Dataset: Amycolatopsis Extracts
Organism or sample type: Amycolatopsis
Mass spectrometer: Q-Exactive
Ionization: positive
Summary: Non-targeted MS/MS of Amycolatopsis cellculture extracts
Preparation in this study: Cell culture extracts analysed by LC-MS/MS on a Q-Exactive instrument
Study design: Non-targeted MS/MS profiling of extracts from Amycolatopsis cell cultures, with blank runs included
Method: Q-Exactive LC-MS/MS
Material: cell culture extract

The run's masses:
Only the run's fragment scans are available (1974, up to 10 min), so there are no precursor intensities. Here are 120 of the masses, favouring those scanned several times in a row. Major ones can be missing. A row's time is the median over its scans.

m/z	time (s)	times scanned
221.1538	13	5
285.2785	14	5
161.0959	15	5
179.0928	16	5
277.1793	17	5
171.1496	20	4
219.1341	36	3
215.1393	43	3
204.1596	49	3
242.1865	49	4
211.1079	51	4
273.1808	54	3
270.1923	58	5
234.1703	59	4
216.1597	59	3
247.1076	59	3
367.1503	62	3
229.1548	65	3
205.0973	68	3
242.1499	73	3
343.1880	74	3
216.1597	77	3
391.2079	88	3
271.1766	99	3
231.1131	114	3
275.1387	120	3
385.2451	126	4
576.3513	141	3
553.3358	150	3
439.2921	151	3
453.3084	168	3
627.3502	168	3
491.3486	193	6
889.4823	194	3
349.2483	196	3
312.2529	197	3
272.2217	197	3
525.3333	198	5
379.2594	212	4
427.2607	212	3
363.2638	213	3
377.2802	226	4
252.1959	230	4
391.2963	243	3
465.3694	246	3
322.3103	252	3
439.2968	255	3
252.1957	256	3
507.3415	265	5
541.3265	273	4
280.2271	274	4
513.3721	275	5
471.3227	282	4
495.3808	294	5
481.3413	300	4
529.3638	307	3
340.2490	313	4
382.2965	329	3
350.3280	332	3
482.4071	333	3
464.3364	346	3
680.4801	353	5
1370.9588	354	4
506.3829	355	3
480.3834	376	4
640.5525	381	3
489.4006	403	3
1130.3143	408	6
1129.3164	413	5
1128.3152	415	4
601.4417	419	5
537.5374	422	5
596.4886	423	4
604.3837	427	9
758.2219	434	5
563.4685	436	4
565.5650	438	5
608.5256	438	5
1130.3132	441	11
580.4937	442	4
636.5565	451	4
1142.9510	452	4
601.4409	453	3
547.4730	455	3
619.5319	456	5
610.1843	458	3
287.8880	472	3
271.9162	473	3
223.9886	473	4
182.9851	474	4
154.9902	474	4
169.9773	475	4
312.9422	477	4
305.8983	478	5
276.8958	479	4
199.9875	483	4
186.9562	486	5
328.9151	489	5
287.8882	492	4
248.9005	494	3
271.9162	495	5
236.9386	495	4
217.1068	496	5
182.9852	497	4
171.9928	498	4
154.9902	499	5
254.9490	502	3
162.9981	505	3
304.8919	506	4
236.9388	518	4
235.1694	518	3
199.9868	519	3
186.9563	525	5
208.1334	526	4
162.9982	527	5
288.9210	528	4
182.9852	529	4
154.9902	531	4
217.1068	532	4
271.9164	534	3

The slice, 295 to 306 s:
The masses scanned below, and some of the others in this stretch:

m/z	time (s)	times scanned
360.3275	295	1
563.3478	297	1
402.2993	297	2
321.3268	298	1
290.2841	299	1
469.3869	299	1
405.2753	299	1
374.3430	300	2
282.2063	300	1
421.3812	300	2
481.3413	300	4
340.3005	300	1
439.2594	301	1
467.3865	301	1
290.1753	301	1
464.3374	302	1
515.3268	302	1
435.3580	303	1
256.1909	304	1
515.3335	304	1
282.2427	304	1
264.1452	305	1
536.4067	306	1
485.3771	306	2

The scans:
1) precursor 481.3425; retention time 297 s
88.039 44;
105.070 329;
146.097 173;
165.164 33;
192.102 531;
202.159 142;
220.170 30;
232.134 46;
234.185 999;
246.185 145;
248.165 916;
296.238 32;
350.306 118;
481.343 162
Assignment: Tentative formulas, best first: C30H45N2O3+, score 0.48. Small ions: 146.097 C10H12N+, 105.070 C8H9+.

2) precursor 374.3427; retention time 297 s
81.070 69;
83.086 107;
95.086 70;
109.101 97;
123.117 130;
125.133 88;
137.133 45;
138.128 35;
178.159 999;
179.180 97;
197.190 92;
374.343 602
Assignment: Best ion formula, uncertain: C25H44NO+.
Fragment ions: 374.343 C25H44NO+ precursor; 197.190 C13H25O+; 179.180 C13H23+; 178.159 C12H20N+; 137.133 C10H17+; 125.133 C9H17+; 123.117 C9H15+; 109.101 C8H13+; 95.086 C7H11+; 83.086 C6H11+; 81.070 C6H9+

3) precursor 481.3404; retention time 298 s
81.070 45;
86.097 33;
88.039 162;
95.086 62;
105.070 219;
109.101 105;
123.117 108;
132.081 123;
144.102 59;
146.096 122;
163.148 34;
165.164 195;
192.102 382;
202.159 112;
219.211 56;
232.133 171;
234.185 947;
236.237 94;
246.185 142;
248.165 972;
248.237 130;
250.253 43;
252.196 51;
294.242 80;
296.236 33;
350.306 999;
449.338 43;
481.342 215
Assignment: Small ions: 165.164 C12H21+, 146.096 C10H12N+, 144.102 C7H14NO2+, 132.081 C9H10N+, 123.117 C9H15+, 109.101 C8H13+, 105.070 C8H9+, 95.086 C7H11+, 88.039 C3H6NO2+.

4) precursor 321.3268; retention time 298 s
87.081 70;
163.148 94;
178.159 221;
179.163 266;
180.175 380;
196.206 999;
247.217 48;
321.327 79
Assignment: Best ion formula, uncertain: C21H41N2+.
Fragment ions: 321.327 C21H41N2+ precursor; 196.206 C13H26N+; 180.175 C12H22N+; 178.159 C12H20N+; 163.148 C12H19+

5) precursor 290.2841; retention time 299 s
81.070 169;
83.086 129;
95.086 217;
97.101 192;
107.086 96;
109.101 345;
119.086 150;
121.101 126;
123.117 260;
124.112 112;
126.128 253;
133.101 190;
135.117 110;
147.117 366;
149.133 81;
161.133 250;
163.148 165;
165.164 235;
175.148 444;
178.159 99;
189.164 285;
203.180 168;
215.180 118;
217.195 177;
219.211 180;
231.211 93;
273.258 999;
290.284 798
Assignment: Composition C20H36N+; not identified further.
Fragment ions: 290.284 C20H36N+ precursor; 273.258 C20H33+; 231.211 C17H27+; 219.211 C16H27+; 217.195 C16H25+; 203.180 C15H23+; 189.164 C14H21+; 178.159 C12H20N+; 175.148 C13H19+; 165.164 C12H21+; 163.148 C12H19+; 161.133 C12H17+; 149.133 C11H17+; 147.117 C11H15+; 135.117 C10H15+; 133.101 C10H13+; 126.128 C8H16N+; 124.112 C8H14N+; 123.117 C9H15+; 121.101 C9H13+; 119.086 C9H11+; 109.101 C8H13+; 107.086 C8H11+; 97.101 C7H13+; 95.086 C7H11+; 83.086 C6H11+; 81.070 C6H9+

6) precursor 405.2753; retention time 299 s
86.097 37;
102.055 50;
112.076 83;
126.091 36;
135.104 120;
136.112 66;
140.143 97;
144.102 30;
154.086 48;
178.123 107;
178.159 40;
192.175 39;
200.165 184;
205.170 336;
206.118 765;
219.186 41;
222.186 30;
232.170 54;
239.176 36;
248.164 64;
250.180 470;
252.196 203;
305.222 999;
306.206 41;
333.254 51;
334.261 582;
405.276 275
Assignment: Composition C23H37N2O4+; not identified further.
Fragment ions: 405.276 C23H37N2O4+ precursor; 334.261 C20H34N2O2+•; 333.254 C20H33N2O2+; 306.206 C18H28NO3+; 305.222 C18H29N2O2+; 252.196 C15H26NO2+; 250.180 C15H24NO2+; 248.164 C15H22NO2+; 232.170 C15H22NO+; 219.186 C14H23N2+; 206.118 C12H16NO2+; 205.170 C13H21N2+; 200.165 C11H22NO2+; 178.159 C12H20N+; 178.123 C11H16NO+; 154.086 C8H12NO2+; 140.143 C9H18N+; 136.112 C9H14N+; 135.104 C9H13N+•; 112.076 C6H10NO+; 102.055 C4H8NO2+

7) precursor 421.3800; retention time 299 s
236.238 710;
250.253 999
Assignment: Tentative formulas, best first: C26H49N2O2+, score 0.70. Top candidate: [M+H]+ of C26H48N2O2. Assuming C26H49N2O2+: fragment formulas: 250.253 C17H32N+, 236.238 C16H30N+.

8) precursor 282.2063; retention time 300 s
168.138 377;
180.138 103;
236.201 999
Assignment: Ion C16H28NO3+, likely [M+H]+ of C16H27NO3; structure open.
Fragment ions: 236.201 C15H26NO+; 180.138 C11H18NO+; 168.138 C10H18NO+

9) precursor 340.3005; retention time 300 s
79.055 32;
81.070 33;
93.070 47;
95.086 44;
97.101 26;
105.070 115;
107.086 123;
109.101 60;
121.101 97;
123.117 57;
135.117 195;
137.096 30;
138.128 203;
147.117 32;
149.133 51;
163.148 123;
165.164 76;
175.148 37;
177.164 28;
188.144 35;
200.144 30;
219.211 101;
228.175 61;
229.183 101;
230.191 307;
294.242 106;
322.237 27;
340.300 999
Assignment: Best ion formula, uncertain: C24H38N+.
Fragment ions: 340.300 C24H38N+ precursor; 230.191 C16H24N+; 229.183 C16H23N+•; 228.175 C16H22N+; 219.211 C16H27+; 200.144 C14H18N+; 188.144 C13H18N+; 177.164 C13H21+; 175.148 C13H19+; 165.164 C12H21+; 163.148 C12H19+; 149.133 C11H17+; 147.117 C11H15+; 138.128 C9H16N+; 135.117 C10H15+; 123.117 C9H15+; 121.101 C9H13+; 109.101 C8H13+; 107.086 C8H11+; 105.070 C8H9+; 97.101 C7H13+; 95.086 C7H11+; 93.070 C7H9+; 81.070 C6H9+; 79.055 C6H7+

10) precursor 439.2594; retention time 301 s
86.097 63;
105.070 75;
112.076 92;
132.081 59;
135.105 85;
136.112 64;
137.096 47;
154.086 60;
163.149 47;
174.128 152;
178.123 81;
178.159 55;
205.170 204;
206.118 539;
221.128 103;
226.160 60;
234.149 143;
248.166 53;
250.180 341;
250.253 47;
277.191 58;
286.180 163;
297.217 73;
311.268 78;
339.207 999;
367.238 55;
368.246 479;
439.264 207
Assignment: Tentative formulas, best first: C26H35N2O4+, score 0.51. Top candidate: [M+H]+ of C26H34N2O4. Assuming C26H35N2O4+: peaks explained: 367.238 C23H31N2O2+, 339.207 C21H27N2O2+, 297.217 C16H29N2O3+, 286.180 C18H24NO2+, 277.191 C16H25N2O2+, 250.180 C15H24NO2+, 248.166 C15H22NO2+, 234.149 C14H20NO2+, 226.160 C16H20N+, 221.128 C12H17N2O2+, 206.118 C12H16NO2+, 205.170 C13H21N2+, 178.159 C12H20N+, 178.123 C11H16NO+, 174.128 C12H16N+, 163.149 C12H19+, 154.086 C8H12NO2+, 137.096 C9H13O+, 136.112 C9H14N+, 132.081 C9H10N+, 112.076 C6H10NO+, 105.070 C8H9+, 86.097 C5H12N+.

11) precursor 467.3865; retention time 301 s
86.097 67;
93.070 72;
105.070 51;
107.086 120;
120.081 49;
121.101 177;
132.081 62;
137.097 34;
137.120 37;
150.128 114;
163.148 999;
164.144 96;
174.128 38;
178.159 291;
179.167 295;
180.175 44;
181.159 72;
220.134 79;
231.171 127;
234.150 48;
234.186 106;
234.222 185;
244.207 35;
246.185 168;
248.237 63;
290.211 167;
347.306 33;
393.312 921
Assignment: Tentative formulas, best first: C27H51N2O4+, score 0.16. Small ions: 164.144 C11H18N+, 163.148 C12H19+, 150.128 C10H16N+, 132.081 C9H10N+, 121.101 C9H13+, 107.086 C8H11+, 105.070 C8H9+, 93.070 C7H9+, 86.097 C5H12N+.

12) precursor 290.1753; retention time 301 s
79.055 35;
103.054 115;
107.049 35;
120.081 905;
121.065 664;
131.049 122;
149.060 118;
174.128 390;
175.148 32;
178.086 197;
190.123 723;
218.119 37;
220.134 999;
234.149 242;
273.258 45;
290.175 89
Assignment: Composition C17H24NO3+; not identified further.
Fragment ions: 290.175 C17H24NO3+ precursor; 234.149 C14H20NO2+; 220.134 C13H18NO2+; 190.123 C12H16NO+; 178.086 C10H12NO2+; 174.128 C12H16N+; 149.060 C9H9O2+; 131.049 C9H7O+; 121.065 C8H9O+; 120.081 C8H10N+; 103.054 C8H7+

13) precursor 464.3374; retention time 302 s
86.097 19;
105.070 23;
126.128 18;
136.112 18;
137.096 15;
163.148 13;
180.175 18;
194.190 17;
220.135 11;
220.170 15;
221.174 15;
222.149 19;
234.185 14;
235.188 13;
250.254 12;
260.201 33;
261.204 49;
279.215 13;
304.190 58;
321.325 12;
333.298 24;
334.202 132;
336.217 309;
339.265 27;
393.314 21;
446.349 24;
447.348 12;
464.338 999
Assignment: Small ions: 136.112 C9H14N+, 126.128 C8H16N+, 105.070 C8H9+, 86.097 C5H12N+.

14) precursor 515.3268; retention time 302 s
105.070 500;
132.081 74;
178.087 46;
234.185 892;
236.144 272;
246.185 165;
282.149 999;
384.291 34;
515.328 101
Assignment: Best ion formula, uncertain: C33H43N2O3+.
Fragment ions: 515.328 C33H43N2O3+ precursor; 282.149 C18H20NO2+; 246.185 C16H24NO+; 236.144 C17H18N+; 234.185 C15H24NO+; 178.087 C10H12NO2+; 132.081 C9H10N+; 105.070 C8H9+
Possible structures for C33H42N2O3 [M+H]+ (probability): CCOCCN(c1ccc(C)cc1)c1ccc(C(=O)c2ccc(N(CCOCC)C3CCC3C)cc2)cc1, p=14%; CCC(C)NC(=O)C(Cc1ccccc1)N(Cc1ccc(C)cc1)C(=O)COc1ccc(C(C)(C)C)cc1, p=8%; CCC(C)NC(=O)C(Cc1ccccc1)N(Cc1ccccc1C)C(=O)COc1ccc(C(C)(C)C)cc1, p=6%; Cc1ccc(CN(C(=O)COc2ccccc2C(C)(C)C)C(Cc2ccccc2)C(=O)NC(C)(C)C)cc1, p=4%; Cc1ccc(CN(C(=O)COc2ccc(C(C)(C)C)cc2)C(Cc2ccccc2)C(=O)NCC(C)C)cc1, p=4%; none of these, p=64%

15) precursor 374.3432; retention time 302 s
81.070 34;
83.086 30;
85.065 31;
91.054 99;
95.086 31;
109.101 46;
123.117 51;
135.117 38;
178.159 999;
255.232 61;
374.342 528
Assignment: Best ion formula, uncertain: C25H44NO+.
Fragment ions: 374.342 C25H44NO+ precursor; 178.159 C12H20N+; 123.117 C9H15+; 109.101 C8H13+; 91.054 C7H7+

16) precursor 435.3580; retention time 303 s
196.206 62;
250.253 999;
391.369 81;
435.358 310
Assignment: Best ion formula, uncertain: C26H47N2O3+.
Fragment ions: 435.358 C26H47N2O3+ precursor; 391.369 C25H47N2O+; 250.253 C17H32N+; 196.206 C13H26N+

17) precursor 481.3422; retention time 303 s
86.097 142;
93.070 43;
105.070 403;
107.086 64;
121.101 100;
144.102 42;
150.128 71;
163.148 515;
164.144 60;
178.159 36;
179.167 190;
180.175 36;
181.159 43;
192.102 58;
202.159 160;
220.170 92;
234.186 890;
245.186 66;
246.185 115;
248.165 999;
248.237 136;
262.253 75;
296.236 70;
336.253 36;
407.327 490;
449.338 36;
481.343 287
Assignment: Tentative formulas, best first: C30H45N2O3+, score 0.45. Small ions: 164.144 C11H18N+, 163.148 C12H19+, 150.128 C10H16N+, 121.101 C9H13+, 107.086 C8H11+, 105.070 C8H9+, 86.097 C5H12N+.

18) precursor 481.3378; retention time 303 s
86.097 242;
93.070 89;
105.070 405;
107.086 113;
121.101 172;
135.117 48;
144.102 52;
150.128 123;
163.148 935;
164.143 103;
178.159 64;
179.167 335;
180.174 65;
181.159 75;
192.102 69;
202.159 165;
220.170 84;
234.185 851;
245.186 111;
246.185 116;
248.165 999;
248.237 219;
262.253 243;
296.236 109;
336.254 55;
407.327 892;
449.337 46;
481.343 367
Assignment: Tentative formulas, best first: C25H45N4O5+, score 0.10. Small ions: 164.143 C11H18N+, 163.148 C12H19+, 150.128 C10H16N+, 121.101 C9H13+, 107.086 C8H11+, 105.070 C8H9+, 93.070 C7H9+, 86.097 C5H12N+.

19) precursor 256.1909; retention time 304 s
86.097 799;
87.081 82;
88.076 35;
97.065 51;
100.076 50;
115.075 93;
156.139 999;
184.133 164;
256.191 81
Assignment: Best ion formula, uncertain: C14H26NO3+.
Fragment ions: 256.191 C14H26NO3+ precursor; 184.133 C10H18NO2+; 156.139 C9H18NO+; 115.075 C6H11O2+; 100.076 C5H10NO+; 97.065 C6H9O+; 87.081 C5H11O+; 86.097 C5H12N+

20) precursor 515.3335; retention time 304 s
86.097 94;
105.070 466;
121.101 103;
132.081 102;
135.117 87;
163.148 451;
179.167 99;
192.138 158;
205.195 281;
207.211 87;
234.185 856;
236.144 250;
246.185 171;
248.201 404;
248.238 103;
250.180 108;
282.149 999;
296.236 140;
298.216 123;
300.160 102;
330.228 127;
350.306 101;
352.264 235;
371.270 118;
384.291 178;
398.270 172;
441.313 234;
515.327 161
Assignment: Tentative formulas, best first: C26H47N2O8+, score 0.30. Small ions: 163.148 C12H19+, 135.117 C10H15+, 132.081 C9H10N+, 121.101 C9H13+, 105.070 C8H9+, 86.097 C5H12N+.

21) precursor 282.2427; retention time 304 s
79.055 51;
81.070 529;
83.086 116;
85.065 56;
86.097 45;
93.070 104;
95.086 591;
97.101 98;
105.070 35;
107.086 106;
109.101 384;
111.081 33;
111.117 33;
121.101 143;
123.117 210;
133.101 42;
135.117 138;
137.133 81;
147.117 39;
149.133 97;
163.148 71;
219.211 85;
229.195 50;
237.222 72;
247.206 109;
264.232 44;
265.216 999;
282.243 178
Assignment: Composition C17H32NO2+; not identified further.
Fragment ions: 282.243 C17H32NO2+ precursor; 265.216 C17H29O2+; 264.232 C17H30NO+; 247.206 C17H27O+; 237.222 C16H29O+; 229.195 C17H25+; 219.211 C16H27+; 163.148 C12H19+; 149.133 C11H17+; 137.133 C10H17+; 135.117 C10H15+; 133.101 C10H13+; 123.117 C9H15+; 121.101 C9H13+; 109.101 C8H13+; 107.086 C8H11+; 97.101 C7H13+; 95.086 C7H11+; 93.070 C7H9+; 86.097 C5H12N+; 85.065 C5H9O+; 83.086 C6H11+; 81.070 C6H9+; 79.055 C6H7+

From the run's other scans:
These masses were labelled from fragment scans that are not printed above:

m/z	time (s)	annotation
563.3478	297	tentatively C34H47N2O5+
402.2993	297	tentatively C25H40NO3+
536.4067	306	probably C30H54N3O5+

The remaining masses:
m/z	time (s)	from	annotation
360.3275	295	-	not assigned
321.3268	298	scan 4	tentatively C21H41N2+
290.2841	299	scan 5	C20H36N+
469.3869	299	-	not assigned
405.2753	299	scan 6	C23H37N2O4+
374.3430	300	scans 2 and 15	tentatively C25H44NO+
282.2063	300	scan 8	probably C16H27NO3 [M+H]+
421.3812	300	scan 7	not assigned
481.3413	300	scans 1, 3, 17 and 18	not assigned
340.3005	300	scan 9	tentatively C24H38N+
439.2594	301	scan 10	not assigned
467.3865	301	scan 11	not assigned
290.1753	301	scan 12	C17H24NO3+
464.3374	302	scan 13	not assigned
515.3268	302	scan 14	tentatively C33H43N2O3+
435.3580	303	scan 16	tentatively C26H47N2O3+
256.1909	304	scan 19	tentatively C14H26NO3+
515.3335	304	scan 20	not assigned
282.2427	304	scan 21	C17H32NO2+
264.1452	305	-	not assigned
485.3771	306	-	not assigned